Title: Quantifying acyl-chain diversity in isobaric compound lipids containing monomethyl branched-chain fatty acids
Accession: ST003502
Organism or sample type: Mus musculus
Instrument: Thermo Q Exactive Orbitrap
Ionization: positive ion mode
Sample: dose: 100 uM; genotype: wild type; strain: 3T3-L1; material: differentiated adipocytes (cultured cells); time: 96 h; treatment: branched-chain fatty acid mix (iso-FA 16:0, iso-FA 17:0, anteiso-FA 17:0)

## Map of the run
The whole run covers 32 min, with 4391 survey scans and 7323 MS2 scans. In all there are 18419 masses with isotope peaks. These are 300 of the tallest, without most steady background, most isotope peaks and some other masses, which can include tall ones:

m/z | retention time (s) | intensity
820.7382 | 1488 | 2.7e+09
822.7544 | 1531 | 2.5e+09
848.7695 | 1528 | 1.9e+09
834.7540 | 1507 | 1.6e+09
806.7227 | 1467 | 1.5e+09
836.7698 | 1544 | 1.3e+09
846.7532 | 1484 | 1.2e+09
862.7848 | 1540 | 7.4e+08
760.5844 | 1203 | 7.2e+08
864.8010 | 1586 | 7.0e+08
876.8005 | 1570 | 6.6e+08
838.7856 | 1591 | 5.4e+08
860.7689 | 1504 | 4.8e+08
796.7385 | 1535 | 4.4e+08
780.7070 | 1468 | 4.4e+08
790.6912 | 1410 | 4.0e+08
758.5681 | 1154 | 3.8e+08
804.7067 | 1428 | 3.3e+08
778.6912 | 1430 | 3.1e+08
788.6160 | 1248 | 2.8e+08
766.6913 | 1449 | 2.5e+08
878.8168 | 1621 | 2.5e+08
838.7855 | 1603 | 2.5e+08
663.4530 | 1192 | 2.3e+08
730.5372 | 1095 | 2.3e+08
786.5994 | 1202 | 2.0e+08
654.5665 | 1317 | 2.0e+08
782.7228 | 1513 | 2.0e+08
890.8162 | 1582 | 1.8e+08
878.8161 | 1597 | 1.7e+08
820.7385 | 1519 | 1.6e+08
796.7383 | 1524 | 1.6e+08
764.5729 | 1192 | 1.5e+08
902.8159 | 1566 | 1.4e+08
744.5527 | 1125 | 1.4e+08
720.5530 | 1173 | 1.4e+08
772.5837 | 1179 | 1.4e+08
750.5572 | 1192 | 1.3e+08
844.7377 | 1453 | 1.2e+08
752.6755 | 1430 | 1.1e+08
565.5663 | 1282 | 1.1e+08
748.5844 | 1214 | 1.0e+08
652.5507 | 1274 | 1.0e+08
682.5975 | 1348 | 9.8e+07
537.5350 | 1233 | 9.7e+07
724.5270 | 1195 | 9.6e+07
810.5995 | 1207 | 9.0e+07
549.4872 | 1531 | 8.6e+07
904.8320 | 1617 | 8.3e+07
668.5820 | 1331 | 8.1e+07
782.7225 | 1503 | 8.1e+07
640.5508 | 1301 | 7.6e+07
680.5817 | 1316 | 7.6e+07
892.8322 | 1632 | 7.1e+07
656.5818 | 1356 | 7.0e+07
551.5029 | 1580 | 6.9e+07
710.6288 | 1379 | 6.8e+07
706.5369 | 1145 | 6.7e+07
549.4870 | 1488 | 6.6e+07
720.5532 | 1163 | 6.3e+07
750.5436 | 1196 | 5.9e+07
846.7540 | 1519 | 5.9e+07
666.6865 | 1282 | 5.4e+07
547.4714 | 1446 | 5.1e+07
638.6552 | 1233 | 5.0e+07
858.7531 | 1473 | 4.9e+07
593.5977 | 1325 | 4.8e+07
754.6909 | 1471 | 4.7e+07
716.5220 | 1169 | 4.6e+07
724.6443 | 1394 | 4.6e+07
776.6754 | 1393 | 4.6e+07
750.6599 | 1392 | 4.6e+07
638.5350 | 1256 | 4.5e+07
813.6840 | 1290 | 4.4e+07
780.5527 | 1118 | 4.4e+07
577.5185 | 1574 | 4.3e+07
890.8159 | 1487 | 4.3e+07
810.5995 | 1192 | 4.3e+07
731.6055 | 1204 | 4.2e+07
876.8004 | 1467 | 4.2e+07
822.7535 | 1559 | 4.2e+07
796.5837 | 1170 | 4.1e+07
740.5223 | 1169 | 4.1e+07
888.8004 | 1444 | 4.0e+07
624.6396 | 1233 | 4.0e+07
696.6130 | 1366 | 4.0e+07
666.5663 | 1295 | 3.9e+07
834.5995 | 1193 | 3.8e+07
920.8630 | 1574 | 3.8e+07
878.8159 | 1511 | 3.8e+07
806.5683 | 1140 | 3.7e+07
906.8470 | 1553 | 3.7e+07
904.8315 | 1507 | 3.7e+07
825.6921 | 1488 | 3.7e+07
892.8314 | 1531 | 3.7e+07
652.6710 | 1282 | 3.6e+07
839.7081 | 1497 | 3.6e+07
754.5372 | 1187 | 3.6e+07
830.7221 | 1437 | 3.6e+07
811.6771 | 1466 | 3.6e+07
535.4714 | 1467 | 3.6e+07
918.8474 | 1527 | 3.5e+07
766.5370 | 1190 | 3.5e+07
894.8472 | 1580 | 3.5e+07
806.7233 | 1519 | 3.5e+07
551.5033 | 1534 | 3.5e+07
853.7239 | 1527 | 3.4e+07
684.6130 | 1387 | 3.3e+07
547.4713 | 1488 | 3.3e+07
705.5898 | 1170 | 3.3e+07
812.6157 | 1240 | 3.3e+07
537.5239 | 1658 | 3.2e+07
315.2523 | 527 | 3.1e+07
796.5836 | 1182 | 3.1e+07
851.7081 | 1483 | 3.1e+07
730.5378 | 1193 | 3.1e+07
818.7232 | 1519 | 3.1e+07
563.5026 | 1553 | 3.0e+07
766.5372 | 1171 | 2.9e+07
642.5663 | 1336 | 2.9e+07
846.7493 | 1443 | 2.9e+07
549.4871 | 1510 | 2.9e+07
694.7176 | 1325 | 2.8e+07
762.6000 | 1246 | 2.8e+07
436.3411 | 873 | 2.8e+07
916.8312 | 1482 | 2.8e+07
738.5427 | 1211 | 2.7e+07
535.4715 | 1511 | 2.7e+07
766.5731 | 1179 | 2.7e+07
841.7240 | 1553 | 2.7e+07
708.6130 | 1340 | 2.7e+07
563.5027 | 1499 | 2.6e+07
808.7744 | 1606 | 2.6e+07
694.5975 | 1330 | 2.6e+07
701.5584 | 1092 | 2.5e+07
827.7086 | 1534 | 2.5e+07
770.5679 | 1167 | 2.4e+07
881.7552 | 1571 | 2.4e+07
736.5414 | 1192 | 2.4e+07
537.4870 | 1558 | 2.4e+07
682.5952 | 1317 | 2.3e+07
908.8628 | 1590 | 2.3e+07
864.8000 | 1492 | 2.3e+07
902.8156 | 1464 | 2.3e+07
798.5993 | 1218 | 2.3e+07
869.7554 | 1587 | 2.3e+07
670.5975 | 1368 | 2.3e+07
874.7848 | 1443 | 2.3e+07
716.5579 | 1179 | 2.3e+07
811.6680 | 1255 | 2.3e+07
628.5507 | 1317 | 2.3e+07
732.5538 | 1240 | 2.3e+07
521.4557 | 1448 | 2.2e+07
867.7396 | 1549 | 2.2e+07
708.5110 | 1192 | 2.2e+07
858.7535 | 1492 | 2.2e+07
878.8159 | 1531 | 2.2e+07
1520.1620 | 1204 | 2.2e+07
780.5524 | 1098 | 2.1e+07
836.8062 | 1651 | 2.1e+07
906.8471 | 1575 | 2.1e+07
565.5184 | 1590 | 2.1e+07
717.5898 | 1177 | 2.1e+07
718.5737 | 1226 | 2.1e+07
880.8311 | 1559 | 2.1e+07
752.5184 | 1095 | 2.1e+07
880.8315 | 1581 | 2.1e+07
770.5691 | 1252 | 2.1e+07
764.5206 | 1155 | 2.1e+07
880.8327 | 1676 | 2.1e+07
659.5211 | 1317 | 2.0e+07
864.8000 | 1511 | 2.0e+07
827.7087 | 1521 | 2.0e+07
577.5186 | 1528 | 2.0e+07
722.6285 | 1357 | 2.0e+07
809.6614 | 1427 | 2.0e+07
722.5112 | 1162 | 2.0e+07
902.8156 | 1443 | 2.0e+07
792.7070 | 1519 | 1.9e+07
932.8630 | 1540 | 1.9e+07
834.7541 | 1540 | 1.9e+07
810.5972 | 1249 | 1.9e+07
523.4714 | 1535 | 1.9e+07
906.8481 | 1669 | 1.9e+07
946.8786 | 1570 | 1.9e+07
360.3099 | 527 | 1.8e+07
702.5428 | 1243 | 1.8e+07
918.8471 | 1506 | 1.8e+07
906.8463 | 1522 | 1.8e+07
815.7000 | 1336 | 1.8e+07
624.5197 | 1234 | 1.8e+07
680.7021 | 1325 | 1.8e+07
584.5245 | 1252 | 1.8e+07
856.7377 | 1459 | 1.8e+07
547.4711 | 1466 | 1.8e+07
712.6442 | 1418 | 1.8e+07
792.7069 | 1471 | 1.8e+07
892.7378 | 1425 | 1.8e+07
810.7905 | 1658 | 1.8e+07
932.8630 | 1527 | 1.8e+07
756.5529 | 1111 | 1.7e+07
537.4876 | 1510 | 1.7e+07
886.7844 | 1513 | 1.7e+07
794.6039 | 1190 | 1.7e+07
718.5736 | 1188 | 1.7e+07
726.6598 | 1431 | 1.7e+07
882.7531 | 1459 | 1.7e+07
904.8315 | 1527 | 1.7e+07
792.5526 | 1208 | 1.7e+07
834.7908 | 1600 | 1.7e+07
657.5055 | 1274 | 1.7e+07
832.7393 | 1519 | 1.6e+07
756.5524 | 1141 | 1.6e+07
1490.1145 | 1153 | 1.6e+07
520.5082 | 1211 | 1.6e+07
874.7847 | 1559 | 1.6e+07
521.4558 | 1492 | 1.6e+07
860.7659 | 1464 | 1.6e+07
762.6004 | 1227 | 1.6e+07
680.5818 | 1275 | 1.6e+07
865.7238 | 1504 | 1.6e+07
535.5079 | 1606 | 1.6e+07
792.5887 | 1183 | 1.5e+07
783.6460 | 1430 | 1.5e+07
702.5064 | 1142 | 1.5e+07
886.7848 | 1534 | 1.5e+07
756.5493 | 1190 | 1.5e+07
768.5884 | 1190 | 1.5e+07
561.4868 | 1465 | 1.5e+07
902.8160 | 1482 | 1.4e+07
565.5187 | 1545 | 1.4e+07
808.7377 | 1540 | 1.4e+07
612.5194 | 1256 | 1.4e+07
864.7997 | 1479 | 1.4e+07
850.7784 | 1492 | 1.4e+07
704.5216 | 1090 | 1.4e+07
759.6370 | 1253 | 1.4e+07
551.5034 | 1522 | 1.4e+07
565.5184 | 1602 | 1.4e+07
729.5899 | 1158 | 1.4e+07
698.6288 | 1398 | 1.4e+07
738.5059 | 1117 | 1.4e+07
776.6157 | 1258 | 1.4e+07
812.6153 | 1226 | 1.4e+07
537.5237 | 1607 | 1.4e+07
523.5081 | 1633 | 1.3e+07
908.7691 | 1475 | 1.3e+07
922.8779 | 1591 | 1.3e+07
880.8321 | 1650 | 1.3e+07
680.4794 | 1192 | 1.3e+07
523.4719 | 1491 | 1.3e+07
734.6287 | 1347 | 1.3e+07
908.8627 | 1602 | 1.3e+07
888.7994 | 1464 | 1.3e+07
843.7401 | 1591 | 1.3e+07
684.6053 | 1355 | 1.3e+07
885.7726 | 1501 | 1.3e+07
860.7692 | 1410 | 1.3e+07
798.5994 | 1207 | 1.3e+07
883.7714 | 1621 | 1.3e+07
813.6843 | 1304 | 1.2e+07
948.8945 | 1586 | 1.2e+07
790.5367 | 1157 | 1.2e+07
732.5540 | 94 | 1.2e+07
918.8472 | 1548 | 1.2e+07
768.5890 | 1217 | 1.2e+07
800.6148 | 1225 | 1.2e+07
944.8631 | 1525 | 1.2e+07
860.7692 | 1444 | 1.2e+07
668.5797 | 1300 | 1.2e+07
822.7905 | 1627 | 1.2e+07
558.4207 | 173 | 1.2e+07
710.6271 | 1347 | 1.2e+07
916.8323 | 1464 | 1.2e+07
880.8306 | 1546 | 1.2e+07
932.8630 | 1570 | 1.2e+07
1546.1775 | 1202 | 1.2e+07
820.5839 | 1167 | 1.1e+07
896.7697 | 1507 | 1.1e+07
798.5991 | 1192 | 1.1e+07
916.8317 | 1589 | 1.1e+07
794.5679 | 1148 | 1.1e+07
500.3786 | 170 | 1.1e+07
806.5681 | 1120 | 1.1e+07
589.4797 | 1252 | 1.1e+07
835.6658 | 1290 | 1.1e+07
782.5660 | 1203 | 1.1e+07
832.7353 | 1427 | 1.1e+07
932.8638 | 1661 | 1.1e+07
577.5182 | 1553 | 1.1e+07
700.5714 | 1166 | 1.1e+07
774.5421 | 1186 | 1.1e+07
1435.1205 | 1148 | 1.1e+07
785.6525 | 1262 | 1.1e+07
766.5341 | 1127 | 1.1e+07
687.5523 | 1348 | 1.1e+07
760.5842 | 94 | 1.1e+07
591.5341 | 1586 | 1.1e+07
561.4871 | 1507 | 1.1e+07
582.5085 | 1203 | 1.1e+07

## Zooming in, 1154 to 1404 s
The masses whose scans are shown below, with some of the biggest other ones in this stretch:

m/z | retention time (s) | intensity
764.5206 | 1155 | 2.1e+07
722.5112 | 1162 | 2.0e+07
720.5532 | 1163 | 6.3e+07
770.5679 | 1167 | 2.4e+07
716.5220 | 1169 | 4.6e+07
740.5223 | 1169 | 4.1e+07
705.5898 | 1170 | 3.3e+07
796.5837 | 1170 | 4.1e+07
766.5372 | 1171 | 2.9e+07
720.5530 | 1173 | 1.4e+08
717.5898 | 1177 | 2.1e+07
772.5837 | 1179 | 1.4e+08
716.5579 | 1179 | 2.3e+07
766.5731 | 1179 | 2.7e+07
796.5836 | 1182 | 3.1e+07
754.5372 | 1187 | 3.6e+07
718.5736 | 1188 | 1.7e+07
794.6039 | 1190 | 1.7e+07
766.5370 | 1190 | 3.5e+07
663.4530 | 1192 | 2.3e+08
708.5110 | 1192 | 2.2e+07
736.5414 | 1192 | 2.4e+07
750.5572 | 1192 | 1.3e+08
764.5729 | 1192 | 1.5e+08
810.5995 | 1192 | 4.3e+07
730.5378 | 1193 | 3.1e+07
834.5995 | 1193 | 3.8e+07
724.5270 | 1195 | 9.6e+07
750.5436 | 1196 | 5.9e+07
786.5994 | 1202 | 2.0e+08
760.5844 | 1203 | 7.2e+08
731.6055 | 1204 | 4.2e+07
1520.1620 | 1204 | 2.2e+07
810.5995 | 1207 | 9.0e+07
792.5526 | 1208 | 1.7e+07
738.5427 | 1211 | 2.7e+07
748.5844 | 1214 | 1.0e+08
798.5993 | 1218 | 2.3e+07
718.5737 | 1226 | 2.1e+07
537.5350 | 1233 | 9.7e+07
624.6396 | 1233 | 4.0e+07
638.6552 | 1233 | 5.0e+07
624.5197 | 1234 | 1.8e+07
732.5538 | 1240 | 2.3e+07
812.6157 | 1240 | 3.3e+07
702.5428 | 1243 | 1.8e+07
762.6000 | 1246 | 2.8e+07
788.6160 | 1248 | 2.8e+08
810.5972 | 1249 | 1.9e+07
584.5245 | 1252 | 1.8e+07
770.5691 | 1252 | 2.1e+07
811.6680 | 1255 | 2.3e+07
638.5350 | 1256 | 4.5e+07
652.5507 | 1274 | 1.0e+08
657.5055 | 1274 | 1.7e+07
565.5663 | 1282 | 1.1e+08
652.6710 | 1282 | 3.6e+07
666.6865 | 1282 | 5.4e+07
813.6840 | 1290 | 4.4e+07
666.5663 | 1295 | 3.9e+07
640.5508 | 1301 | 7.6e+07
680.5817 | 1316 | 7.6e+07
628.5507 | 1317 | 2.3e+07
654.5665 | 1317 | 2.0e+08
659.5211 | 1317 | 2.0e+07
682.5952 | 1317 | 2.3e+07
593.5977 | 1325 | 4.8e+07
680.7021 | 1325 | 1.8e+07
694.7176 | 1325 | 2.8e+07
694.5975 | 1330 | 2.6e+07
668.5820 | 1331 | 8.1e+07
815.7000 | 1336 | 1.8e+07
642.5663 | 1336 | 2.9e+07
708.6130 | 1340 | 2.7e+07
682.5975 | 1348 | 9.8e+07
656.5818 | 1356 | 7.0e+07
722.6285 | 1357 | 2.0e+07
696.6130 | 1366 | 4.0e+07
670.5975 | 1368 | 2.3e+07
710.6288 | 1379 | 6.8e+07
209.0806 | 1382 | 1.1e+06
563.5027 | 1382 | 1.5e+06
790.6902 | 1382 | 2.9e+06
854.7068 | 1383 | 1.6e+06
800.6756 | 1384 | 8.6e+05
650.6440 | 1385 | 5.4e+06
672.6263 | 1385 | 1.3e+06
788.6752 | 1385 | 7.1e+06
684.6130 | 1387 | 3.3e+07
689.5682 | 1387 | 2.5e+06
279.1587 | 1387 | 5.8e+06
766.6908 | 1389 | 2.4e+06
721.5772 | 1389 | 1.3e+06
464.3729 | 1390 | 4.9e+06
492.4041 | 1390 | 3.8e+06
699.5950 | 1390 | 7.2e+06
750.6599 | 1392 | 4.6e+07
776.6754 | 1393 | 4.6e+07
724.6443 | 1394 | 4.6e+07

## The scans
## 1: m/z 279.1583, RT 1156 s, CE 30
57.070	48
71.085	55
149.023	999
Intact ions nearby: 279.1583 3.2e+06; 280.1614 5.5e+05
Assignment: [M+H]+ of C16H22O4; best candidate, uncertain: MEHP, CCCCC(CC)COC(=O)c1ccccc1C(=O)O. Estimated probability 0.66. Class: Benzene and substituted derivatives.
Possible structures for C16H22O4 [M+H]+ (probability):
MEHP, CCCCC(CC)COC(=O)c1ccccc1C(=O)O: 0.66
Octyl hydrogen phthalate, CCCCCCCCOC(=O)c1ccccc1C(=O)O: 0.04
other: 0.30
Fragment ions:
149.023 C8H5O3+
71.085 C5H11+
57.070 C4H9+

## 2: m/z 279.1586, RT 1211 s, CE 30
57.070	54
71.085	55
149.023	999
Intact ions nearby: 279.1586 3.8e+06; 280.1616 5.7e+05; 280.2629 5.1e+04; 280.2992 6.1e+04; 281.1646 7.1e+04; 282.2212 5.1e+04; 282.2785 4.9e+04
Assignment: [M+H]+ of C16H22O4; best candidate, uncertain: MEHP, CCCCC(CC)COC(=O)c1ccccc1C(=O)O. Estimated probability 0.66. Class: Benzene and substituted derivatives.
Possible structures for C16H22O4 [M+H]+ (probability):
MEHP, CCCCC(CC)COC(=O)c1ccccc1C(=O)O: 0.66
Octyl hydrogen phthalate, CCCCCCCCOC(=O)c1ccccc1C(=O)O: 0.04
other: 0.30
Fragment ions:
149.023 C8H5O3+
71.085 C5H11+
57.070 C4H9+

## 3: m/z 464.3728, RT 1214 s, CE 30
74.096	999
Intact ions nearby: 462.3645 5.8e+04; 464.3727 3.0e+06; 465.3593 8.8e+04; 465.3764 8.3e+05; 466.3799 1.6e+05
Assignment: Best ion formula, uncertain: C28H50NO4+. Estimated probability 0.78.
Fragment ions:
74.096 C4H12N+

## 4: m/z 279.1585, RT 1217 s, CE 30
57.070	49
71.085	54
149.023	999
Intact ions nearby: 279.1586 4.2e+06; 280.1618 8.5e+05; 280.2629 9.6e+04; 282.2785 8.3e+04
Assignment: [M+H]+ of C16H22O4; best candidate, uncertain: MEHP, CCCCC(CC)COC(=O)c1ccccc1C(=O)O. Estimated probability 0.66. Class: Benzene and substituted derivatives.
Possible structures for C16H22O4 [M+H]+ (probability):
MEHP, CCCCC(CC)COC(=O)c1ccccc1C(=O)O: 0.66
Octyl hydrogen phthalate, CCCCCCCCOC(=O)c1ccccc1C(=O)O: 0.04
other: 0.30
Fragment ions:
149.023 C8H5O3+
71.085 C5H11+
57.070 C4H9+

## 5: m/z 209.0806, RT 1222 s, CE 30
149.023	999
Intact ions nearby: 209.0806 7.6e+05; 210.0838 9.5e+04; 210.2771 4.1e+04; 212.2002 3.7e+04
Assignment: Likely formula C11H12O4 ([M+H]+, ion C11H13O4+). Estimated probability 1.00. Class: Benzene and substituted derivatives.
Possible structures for C11H12O4 [M+H]+ (probability):
2-propoxycarbonylbenzoic acid, CCCOC(=O)c1ccccc1C(=O)O: 0.27
other: 0.73
Fragment ions:
149.023 C8H5O3+ loss of C3H8O

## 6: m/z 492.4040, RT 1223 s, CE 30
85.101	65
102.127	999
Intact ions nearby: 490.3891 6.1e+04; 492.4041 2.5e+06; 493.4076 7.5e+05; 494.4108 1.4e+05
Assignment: Best ion formula, uncertain: C30H54NO4+. Estimated probability 0.81.
Fragment ions:
85.101 C6H13+

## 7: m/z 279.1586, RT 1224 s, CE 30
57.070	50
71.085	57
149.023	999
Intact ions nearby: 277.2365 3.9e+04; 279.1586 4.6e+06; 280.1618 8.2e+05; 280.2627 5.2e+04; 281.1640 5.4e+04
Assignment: [M+H]+ of C16H22O4; best candidate, uncertain: MEHP, CCCCC(CC)COC(=O)c1ccccc1C(=O)O. Estimated probability 0.67. Class: Benzene and substituted derivatives.
Possible structures for C16H22O4 [M+H]+ (probability):
MEHP, CCCCC(CC)COC(=O)c1ccccc1C(=O)O: 0.67
Octyl hydrogen phthalate, CCCCCCCCOC(=O)c1ccccc1C(=O)O: 0.04
other: 0.29
Fragment ions:
149.023 C8H5O3+
71.085 C5H11+
57.070 C4H9+

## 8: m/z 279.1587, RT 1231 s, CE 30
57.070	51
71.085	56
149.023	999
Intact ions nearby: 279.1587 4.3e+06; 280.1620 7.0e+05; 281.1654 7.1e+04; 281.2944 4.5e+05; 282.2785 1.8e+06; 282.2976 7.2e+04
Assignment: [M+H]+ of C16H22O4; best candidate, uncertain: MEHP, CCCCC(CC)COC(=O)c1ccccc1C(=O)O. Estimated probability 0.66. Class: Benzene and substituted derivatives.
Possible structures for C16H22O4 [M+H]+ (probability):
MEHP, CCCCC(CC)COC(=O)c1ccccc1C(=O)O: 0.66
Octyl hydrogen phthalate, CCCCCCCCOC(=O)c1ccccc1C(=O)O: 0.04
other: 0.30
Fragment ions:
149.023 C8H5O3+
71.085 C5H11+
57.070 C4H9+

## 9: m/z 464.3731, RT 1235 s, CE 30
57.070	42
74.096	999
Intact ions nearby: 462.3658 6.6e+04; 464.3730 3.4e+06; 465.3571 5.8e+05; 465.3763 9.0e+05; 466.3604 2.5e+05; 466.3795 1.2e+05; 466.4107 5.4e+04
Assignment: Best ion formula, uncertain: C28H50NO4+. Estimated probability 0.78.
Fragment ions:
74.096 C4H12N+
57.070 C4H9+

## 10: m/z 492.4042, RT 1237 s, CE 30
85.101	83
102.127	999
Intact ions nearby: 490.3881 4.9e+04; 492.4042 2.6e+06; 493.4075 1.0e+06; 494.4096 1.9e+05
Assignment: Best ion formula, uncertain: C30H54NO4+. Estimated probability 0.81.
Fragment ions:
85.101 C6H13+

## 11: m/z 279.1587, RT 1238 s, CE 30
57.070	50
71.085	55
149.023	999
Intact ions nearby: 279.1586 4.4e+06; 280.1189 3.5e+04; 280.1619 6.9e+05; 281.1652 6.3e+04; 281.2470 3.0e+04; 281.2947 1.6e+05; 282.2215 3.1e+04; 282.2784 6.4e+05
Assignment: [M+H]+ of C16H22O4; best candidate, uncertain: MEHP, CCCCC(CC)COC(=O)c1ccccc1C(=O)O. Estimated probability 0.66. Class: Benzene and substituted derivatives.
Possible structures for C16H22O4 [M+H]+ (probability):
MEHP, CCCCC(CC)COC(=O)c1ccccc1C(=O)O: 0.66
Octyl hydrogen phthalate, CCCCCCCCOC(=O)c1ccccc1C(=O)O: 0.04
other: 0.30
Fragment ions:
149.023 C8H5O3+
71.085 C5H11+
57.070 C4H9+

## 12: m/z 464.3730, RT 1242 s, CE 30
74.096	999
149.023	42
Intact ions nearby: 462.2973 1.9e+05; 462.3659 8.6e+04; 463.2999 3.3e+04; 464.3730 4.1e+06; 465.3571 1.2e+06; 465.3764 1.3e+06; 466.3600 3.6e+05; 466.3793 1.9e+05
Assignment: Best ion formula, uncertain: C28H50NO4+. Estimated probability 0.78.
Fragment ions:
149.023 C8H5O3+
74.096 C4H12N+

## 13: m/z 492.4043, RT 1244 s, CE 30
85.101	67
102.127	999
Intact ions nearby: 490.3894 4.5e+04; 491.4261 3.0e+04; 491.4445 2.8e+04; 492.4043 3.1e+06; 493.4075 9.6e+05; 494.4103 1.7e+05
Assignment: Best ion formula, uncertain: C30H54NO4+. Estimated probability 0.81.
Fragment ions:
85.101 C6H13+

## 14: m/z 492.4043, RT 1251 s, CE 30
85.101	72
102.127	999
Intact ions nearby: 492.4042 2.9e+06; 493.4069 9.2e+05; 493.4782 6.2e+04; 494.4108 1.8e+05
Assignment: Best ion formula, uncertain: C30H54NO4+. Estimated probability 0.81.
Fragment ions:
85.101 C6H13+

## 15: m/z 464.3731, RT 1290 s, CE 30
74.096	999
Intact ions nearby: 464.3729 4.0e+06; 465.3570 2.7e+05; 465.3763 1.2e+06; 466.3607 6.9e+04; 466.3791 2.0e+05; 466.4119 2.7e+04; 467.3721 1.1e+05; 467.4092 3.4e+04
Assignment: Best ion formula, uncertain: C28H50NO4+. Estimated probability 0.78.
Fragment ions:
74.096 C4H12N+

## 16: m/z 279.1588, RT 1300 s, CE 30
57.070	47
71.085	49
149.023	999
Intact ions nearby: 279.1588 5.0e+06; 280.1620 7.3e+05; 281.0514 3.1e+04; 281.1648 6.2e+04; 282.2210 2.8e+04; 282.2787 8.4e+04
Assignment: [M+H]+ of C16H22O4; best candidate, uncertain: MEHP, CCCCC(CC)COC(=O)c1ccccc1C(=O)O. Estimated probability 0.66. Class: Benzene and substituted derivatives.
Possible structures for C16H22O4 [M+H]+ (probability):
MEHP, CCCCC(CC)COC(=O)c1ccccc1C(=O)O: 0.66
Octyl hydrogen phthalate, CCCCCCCCOC(=O)c1ccccc1C(=O)O: 0.04
other: 0.30
Fragment ions:
149.023 C8H5O3+
71.085 C5H11+
57.070 C4H9+

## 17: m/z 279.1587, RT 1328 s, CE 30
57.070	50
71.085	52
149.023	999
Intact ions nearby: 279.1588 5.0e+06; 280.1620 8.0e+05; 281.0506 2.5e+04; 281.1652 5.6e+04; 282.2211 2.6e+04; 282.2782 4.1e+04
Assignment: [M+H]+ of C16H22O4; best candidate, uncertain: MEHP, CCCCC(CC)COC(=O)c1ccccc1C(=O)O. Estimated probability 0.66. Class: Benzene and substituted derivatives.
Possible structures for C16H22O4 [M+H]+ (probability):
MEHP, CCCCC(CC)COC(=O)c1ccccc1C(=O)O: 0.66
Octyl hydrogen phthalate, CCCCCCCCOC(=O)c1ccccc1C(=O)O: 0.04
other: 0.30
Fragment ions:
149.023 C8H5O3+
71.085 C5H11+
57.070 C4H9+

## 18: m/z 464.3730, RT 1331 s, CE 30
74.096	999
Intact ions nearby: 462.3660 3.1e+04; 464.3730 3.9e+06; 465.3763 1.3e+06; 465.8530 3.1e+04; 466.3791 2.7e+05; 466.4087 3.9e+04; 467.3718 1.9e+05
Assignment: Best ion formula, uncertain: C28H50NO4+. Estimated probability 0.78.
Fragment ions:
74.096 C4H12N+

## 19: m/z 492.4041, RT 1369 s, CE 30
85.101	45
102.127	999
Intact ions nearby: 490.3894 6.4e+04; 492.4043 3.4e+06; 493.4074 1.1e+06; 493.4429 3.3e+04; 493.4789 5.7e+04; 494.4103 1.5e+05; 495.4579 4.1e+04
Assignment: Best ion formula, uncertain: C30H54NO4+. Estimated probability 0.81.
Fragment ions:
85.101 C6H13+

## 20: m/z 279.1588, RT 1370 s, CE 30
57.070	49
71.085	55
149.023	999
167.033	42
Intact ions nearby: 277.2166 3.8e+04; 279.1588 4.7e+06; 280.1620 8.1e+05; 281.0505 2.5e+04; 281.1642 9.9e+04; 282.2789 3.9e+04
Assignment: [M+H]+ of C16H22O4; best candidate, uncertain: MEHP, CCCCC(CC)COC(=O)c1ccccc1C(=O)O. Estimated probability 0.67.
Possible structures for C16H22O4 [M+H]+ (probability):
MEHP, CCCCC(CC)COC(=O)c1ccccc1C(=O)O: 0.67
Octyl hydrogen phthalate, CCCCCCCCOC(=O)c1ccccc1C(=O)O: 0.04
other: 0.29
Fragment ions:
167.033 C8H7O4+
149.023 C8H5O3+
71.085 C5H11+
57.070 C4H9+

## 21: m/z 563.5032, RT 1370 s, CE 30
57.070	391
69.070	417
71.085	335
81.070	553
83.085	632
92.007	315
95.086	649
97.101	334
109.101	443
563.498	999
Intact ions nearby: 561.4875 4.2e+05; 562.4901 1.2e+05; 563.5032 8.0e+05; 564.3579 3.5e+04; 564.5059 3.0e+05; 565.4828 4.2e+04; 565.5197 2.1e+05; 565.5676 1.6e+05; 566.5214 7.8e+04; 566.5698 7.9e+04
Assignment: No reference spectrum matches. Ranked ion formulas (unconfirmed): C36H67O4+ 0.77. If C36H67O4+: assigned ions: 109.101 C8H13+, 97.101 C7H13+, 95.086 C7H11+, 83.085 C6H11+, 81.070 C6H9+, 71.085 C5H11+, 69.070 C5H9+, 57.070 C4H9+.

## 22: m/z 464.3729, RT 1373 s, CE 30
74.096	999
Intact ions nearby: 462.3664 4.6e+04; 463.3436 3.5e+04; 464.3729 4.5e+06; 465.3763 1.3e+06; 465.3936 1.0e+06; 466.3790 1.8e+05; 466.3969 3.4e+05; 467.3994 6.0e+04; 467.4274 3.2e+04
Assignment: Best ion formula, uncertain: C28H50NO4+. Estimated probability 0.78.
Fragment ions:
74.096 C4H12N+

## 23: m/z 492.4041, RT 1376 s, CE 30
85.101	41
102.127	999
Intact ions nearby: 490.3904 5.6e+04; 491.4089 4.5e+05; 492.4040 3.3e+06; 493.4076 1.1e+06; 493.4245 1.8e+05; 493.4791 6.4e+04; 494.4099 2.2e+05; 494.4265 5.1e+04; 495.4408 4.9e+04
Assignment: Best ion formula, uncertain: C30H54NO4+. Estimated probability 0.81.
Fragment ions:
85.101 C6H13+

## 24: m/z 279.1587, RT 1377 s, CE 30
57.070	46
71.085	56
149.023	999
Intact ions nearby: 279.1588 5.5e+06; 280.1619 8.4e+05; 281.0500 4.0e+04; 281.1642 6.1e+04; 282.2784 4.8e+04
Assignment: [M+H]+ of C16H22O4; best candidate, uncertain: MEHP, CCCCC(CC)COC(=O)c1ccccc1C(=O)O. Estimated probability 0.67. Class: Benzene and substituted derivatives.
Possible structures for C16H22O4 [M+H]+ (probability):
MEHP, CCCCC(CC)COC(=O)c1ccccc1C(=O)O: 0.67
Octyl hydrogen phthalate, CCCCCCCCOC(=O)c1ccccc1C(=O)O: 0.04
other: 0.29
Fragment ions:
149.023 C8H5O3+
71.085 C5H11+
57.070 C4H9+

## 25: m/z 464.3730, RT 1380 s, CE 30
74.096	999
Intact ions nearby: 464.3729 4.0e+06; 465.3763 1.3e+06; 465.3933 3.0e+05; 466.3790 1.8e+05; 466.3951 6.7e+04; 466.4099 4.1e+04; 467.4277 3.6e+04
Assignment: Best ion formula, uncertain: C28H50NO4+. Estimated probability 0.78.
Fragment ions:
74.096 C4H12N+

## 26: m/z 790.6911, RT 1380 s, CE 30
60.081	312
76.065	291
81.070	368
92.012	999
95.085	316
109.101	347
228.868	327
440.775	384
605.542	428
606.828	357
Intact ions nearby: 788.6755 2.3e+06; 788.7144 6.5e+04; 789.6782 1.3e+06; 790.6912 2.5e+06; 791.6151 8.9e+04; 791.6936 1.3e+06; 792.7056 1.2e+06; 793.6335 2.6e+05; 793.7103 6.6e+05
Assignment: Best ion formula, uncertain: C49H92NO6+. This spectrum alone may not be enough to confirm it. Estimated probability 0.64.
Fragment ions:
109.101 C8H13+
95.085 C7H11+
81.070 C6H9+

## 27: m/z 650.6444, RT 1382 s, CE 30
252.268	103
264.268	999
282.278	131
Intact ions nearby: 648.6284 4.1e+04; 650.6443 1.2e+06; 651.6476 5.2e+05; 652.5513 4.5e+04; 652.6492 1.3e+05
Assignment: Cer 18:1;O2/24:0, C42H83NO3, [M+H]+; ceramide by its class-specific fragments.
Fragment ions:
282.278 C18H36NO+
264.268 C18H34N+
252.268 C17H34N+

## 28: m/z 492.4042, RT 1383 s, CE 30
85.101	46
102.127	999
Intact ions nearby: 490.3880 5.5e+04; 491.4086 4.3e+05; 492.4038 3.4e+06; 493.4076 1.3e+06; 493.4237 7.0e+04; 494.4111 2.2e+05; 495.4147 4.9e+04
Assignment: Best ion formula, uncertain: C30H54NO4+. Estimated probability 0.81.
Fragment ions:
85.101 C6H13+

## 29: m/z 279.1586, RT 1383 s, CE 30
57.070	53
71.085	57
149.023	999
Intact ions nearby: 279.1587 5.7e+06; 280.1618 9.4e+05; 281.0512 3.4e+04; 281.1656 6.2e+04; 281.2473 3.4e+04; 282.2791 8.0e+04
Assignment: [M+H]+ of C16H22O4; best candidate, uncertain: MEHP, CCCCC(CC)COC(=O)c1ccccc1C(=O)O. Estimated probability 0.66. Class: Benzene and substituted derivatives.
Possible structures for C16H22O4 [M+H]+ (probability):
MEHP, CCCCC(CC)COC(=O)c1ccccc1C(=O)O: 0.66
Octyl hydrogen phthalate, CCCCCCCCOC(=O)c1ccccc1C(=O)O: 0.04
other: 0.30
Fragment ions:
149.023 C8H5O3+
71.085 C5H11+
57.070 C4H9+

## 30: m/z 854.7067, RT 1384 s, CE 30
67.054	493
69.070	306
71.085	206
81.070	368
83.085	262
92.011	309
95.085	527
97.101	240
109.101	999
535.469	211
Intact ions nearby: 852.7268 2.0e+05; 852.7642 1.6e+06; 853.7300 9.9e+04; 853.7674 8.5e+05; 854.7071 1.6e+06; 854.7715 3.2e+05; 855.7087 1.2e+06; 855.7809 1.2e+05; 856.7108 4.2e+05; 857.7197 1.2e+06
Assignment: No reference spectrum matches. No confident formula. Low-mass fragments fit 109.101 C8H13+, 97.101 C7H13+, 95.085 C7H11+, 83.085 C6H11+, 81.070 C6H9+, 71.085 C5H11+, 69.070 C5H9+, 67.054 C5H7+.

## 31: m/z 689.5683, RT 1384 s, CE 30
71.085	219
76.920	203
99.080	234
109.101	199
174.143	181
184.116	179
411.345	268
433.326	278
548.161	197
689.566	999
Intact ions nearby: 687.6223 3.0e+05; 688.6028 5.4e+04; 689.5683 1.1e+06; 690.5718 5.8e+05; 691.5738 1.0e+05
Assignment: The ion is C41H78NaO6+. Another ion of the same compound would help confirm this.

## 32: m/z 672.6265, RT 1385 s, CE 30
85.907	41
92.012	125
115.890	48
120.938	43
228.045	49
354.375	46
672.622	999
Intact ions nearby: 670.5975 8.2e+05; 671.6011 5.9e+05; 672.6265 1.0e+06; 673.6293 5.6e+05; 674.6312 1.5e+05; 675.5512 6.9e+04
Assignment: Appears at about the same time as scan 27, and together they fit one molecule, C42H83NO3, as [M+H]+ there and [M+Na]+ here. That would make the ion C42H83NNaO3+.

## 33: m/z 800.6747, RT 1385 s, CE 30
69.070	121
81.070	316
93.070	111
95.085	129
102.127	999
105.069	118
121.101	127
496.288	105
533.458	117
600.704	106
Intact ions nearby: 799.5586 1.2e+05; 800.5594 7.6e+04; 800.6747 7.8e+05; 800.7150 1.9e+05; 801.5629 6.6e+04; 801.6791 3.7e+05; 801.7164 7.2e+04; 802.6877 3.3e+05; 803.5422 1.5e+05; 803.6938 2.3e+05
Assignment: Best ion formula, uncertain: C48H91NNaO6+. Another ion of the same compound would help confirm this. Estimated probability 0.80.
Fragment ions:
121.101 C9H13+
105.069 C8H9+
102.127 C6H16N+
95.085 C7H11+
93.070 C7H9+
81.070 C6H9+
69.070 C5H9+

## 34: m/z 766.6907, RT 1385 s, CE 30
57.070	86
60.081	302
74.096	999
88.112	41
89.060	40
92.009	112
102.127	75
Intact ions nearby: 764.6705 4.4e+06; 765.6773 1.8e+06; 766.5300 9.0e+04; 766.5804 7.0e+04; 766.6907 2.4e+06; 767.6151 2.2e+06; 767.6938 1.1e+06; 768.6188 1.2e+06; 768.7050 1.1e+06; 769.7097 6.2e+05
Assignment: Best ion formula, uncertain: C47H92NO6+. Estimated probability 0.72.
Fragment ions:
57.070 C4H9+

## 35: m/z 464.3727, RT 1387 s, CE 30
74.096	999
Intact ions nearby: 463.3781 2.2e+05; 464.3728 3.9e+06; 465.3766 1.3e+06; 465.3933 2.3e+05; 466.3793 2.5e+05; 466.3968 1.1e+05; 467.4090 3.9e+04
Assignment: Best ion formula, uncertain: C28H50NO4+. Estimated probability 0.78.
Fragment ions:
74.096 C4H12N+

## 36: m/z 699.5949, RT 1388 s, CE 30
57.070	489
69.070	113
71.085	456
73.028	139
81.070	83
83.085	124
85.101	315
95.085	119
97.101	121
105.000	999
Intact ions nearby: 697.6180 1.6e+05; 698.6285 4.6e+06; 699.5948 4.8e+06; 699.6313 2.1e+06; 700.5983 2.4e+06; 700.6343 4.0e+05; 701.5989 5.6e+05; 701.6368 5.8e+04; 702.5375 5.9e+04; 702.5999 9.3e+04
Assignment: Likely formula C42H82O5S ([M+H]+, ion C42H83O5S+). Estimated probability 0.70.
Possible structures for C42H82O5S [M+H]+ (probability):
octadecyl 3-(3-octadecoxy-3-oxopropyl)sulfinylpropanoate, CCCCCCCCCCCCCCCCCCOC(=O)CCS(=O)CCC(=O)OCCCCCCCCCCCCCCCCCC: 0.26
other: 0.74
Fragment ions:
105.000 C3H5O2S+
97.101 C7H13+
95.085 C7H11+
85.101 C6H13+
83.085 C6H11+
81.070 C6H9+
73.028 C3H5O2+
71.085 C5H11+
69.070 C5H9+
57.070 C4H9+

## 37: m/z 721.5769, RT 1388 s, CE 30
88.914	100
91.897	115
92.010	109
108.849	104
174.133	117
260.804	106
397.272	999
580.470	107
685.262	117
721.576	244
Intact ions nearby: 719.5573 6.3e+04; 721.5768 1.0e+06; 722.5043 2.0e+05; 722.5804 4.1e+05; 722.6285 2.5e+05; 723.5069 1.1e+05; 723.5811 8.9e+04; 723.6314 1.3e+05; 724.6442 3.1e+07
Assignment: Comes out with scan 36, and together they fit one molecule, C42H82O5S, as [M+H]+ there and [M+Na]+ here. That would make the ion C42H82NaO5S+.
Fragment ions:
721.576 C42H82NaO5S+ precursor
397.272 C21H42NaO3S+

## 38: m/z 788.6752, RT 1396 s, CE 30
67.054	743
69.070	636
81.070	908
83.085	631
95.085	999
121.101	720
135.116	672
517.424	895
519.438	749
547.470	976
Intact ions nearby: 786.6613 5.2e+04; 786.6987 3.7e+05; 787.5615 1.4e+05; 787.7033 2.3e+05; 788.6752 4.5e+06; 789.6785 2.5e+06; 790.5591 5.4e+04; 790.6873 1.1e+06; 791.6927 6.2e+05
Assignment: The ion is C49H90NO6+. Estimated probability 0.99. Class: Glycerolipids.
Fragment ions:
547.470 C35H63O4+
519.438 C33H59O4+
517.424 C33H57O4+
135.116 C10H15+
121.101 C9H13+
95.085 C7H11+
83.085 C6H11+
81.070 C6H9+
69.070 C5H9+
67.054 C5H7+

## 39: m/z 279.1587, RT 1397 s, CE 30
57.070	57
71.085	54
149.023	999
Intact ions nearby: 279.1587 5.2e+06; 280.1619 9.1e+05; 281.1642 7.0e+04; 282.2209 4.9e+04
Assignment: [M+H]+ of C16H22O4; best candidate, uncertain: MEHP, CCCCC(CC)COC(=O)c1ccccc1C(=O)O. Estimated probability 0.66. Class: Benzene and substituted derivatives.
Possible structures for C16H22O4 [M+H]+ (probability):
MEHP, CCCCC(CC)COC(=O)c1ccccc1C(=O)O: 0.66
Octyl hydrogen phthalate, CCCCCCCCOC(=O)c1ccccc1C(=O)O: 0.04
other: 0.30
Fragment ions:
149.023 C8H5O3+
71.085 C5H11+
57.070 C4H9+

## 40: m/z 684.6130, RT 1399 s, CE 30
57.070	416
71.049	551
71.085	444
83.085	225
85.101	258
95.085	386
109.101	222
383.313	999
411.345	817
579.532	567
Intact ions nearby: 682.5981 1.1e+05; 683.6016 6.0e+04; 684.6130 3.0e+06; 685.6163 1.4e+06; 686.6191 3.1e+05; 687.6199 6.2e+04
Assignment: Likely formula C41H78O6 ([M+NH4]+, ion C41H82NO6+). Estimated probability 0.99. Class: Glycerolipids.
Fragment ions:
579.532 C37H71O4+
411.345 C25H47O4+
383.313 C23H43O4+
109.101 C8H13+
95.085 C7H11+
85.101 C6H13+
83.085 C6H11+
71.085 C5H11+
71.049 C4H7O+
57.070 C4H9+

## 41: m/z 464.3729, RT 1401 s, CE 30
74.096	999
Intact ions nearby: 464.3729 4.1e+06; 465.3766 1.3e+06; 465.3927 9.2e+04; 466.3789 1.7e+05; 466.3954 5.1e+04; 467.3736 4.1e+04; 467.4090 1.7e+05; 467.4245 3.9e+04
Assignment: Best ion formula, uncertain: C28H50NO4+. Estimated probability 0.78.
Fragment ions:
74.096 C4H12N+

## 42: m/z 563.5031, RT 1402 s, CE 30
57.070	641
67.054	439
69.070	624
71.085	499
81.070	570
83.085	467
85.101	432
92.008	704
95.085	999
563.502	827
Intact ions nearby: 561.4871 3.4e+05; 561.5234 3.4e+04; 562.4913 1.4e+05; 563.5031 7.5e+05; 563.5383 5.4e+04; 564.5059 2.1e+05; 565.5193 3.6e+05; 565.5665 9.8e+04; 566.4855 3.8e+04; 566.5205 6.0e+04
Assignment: The ion is C36H67O4+. Estimated probability 0.99. Class: Glycerolipids.
Fragment ions:
563.502 C36H67O4+ precursor
95.085 C7H11+
85.101 C6H13+
83.085 C6H11+
81.070 C6H9+
71.085 C5H11+
69.070 C5H9+
67.054 C5H7+
57.070 C4H9+

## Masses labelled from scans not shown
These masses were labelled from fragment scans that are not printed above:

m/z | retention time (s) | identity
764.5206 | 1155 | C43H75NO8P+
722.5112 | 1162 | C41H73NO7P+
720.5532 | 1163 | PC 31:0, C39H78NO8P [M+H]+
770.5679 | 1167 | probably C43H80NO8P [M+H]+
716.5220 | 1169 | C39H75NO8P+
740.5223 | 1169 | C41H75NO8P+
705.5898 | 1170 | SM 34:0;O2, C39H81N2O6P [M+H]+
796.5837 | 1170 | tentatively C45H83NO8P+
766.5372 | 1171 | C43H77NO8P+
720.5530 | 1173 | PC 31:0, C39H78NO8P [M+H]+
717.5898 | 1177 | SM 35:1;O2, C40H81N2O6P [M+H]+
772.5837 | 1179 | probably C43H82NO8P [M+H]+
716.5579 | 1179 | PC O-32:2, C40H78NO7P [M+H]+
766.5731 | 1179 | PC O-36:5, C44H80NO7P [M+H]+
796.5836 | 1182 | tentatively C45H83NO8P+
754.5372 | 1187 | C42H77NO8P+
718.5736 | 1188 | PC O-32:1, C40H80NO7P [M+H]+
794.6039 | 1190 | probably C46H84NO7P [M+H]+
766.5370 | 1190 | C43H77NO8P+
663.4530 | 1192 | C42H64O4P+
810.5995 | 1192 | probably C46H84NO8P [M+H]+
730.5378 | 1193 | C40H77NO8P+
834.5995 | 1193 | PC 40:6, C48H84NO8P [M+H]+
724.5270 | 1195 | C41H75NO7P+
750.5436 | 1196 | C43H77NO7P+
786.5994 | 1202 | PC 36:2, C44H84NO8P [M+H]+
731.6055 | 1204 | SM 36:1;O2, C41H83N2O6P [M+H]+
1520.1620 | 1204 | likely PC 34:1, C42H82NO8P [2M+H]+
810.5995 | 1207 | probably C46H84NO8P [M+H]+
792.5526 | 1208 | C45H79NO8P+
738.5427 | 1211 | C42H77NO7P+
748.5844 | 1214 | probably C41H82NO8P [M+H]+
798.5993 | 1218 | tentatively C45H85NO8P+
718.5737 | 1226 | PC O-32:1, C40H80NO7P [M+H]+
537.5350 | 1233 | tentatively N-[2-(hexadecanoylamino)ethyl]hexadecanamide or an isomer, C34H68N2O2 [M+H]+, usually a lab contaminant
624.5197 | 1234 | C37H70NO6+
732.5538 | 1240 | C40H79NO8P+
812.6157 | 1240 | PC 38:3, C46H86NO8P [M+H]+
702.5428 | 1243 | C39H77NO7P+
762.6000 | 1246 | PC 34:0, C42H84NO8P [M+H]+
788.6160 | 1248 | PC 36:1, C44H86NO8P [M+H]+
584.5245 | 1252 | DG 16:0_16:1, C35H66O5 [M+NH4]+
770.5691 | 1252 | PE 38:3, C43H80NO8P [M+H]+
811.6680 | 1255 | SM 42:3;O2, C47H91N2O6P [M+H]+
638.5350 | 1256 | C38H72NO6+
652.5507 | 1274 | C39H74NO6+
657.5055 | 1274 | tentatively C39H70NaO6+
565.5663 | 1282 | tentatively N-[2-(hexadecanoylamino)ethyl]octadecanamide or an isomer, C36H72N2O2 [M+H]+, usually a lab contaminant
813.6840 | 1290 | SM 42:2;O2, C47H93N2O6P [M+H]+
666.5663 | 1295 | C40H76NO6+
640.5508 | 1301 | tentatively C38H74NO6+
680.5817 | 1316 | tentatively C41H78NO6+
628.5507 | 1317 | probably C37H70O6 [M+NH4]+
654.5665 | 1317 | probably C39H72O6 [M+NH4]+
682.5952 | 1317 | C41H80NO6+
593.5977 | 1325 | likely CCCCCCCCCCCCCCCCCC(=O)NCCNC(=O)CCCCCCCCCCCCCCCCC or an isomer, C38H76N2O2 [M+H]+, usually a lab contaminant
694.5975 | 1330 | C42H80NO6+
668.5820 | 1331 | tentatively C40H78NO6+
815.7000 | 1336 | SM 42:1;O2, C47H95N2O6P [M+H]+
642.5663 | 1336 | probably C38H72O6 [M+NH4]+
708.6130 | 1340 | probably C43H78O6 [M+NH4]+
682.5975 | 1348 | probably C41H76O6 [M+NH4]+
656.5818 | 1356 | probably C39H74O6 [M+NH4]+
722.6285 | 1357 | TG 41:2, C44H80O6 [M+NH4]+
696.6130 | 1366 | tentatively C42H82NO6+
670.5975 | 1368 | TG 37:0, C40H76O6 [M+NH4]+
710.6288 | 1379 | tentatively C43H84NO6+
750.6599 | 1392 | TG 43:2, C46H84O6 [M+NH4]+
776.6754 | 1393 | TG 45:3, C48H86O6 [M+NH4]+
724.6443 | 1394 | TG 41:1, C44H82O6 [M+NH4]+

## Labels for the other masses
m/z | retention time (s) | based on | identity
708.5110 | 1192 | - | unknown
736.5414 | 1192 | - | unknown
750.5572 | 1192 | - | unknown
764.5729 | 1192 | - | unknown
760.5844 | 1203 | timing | probably [M+H]+ of the molecule that gives 1520.1620 (likely PC 34:1)
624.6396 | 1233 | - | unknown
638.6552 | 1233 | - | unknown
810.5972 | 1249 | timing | probably [M+Na]+ of the molecule that gives 788.6160 (PC 36:1)
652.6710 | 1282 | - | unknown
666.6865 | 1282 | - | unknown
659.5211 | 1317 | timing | probably [M+Na]+ of the molecule that gives 654.5665 (C39H72O6)
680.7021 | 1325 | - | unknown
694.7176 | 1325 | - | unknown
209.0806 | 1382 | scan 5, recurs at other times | probably C11H12O4 [M+H]+ (perhaps background, or a peak's tail)
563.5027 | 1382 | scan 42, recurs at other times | C36H67O4+ (perhaps background, or a peak's tail)
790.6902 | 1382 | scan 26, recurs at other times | tentatively C49H92NO6+ (perhaps background, or a peak's tail)
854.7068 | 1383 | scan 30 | unknown
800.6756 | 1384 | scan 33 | tentatively C48H91NNaO6+
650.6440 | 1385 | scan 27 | Cer 18:1;O2/24:0, C42H83NO3 [M+H]+
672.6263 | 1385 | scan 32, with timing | probably [M+Na]+ of the molecule that gives 650.6440 (Cer 18:1;O2/24:0)
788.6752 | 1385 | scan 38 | C49H90NO6+
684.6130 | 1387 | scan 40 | probably C41H78O6 [M+NH4]+
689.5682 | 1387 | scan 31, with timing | probably [M+Na]+ of the molecule that gives 684.6130 (C41H78O6)
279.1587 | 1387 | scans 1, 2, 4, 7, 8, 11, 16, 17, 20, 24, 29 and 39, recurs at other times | tentatively MEHP, C16H22O4 [M+H]+, usually a lab contaminant (perhaps background, or a peak's tail)
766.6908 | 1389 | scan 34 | tentatively C47H92NO6+
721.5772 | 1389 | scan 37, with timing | probably [M+Na]+ of the molecule that gives 699.5950 (C42H82O5S)
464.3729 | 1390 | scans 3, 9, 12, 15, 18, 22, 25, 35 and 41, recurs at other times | tentatively C28H50NO4+ (perhaps background, or a peak's tail)
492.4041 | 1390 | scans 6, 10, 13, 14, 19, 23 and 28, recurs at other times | tentatively C30H54NO4+ (perhaps background, or a peak's tail)
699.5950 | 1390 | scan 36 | probably C42H82O5S [M+H]+

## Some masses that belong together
- At 1204 s, 2 masses probably come from one molecule, likely PC 34:1 (C42H82NO8P): 1520.1620 [2M+H]+ and 760.5844 [M+H]+.
- At 1248 s, 2 masses probably come from one molecule, PC 36:1 (C44H86NO8P): 788.6160 [M+H]+ and 810.5972 [M+Na]+.
- At 1317 s, 2 masses probably come from one molecule, C39H72O6: 654.5665 [M+NH4]+ and 659.5211 [M+Na]+.
- At 1385 s, 2 masses probably come from one molecule, Cer 18:1;O2/24:0 (C42H83NO3): 650.6440 [M+H]+ and 672.6263 [M+Na]+.
- At 1387 s, 2 masses probably come from one molecule, C41H78O6: 684.6130 [M+NH4]+ and 689.5682 [M+Na]+.
- At 1390 s, 2 masses probably come from one molecule, C42H82O5S: 699.5950 [M+H]+ and 721.5772 [M+Na]+.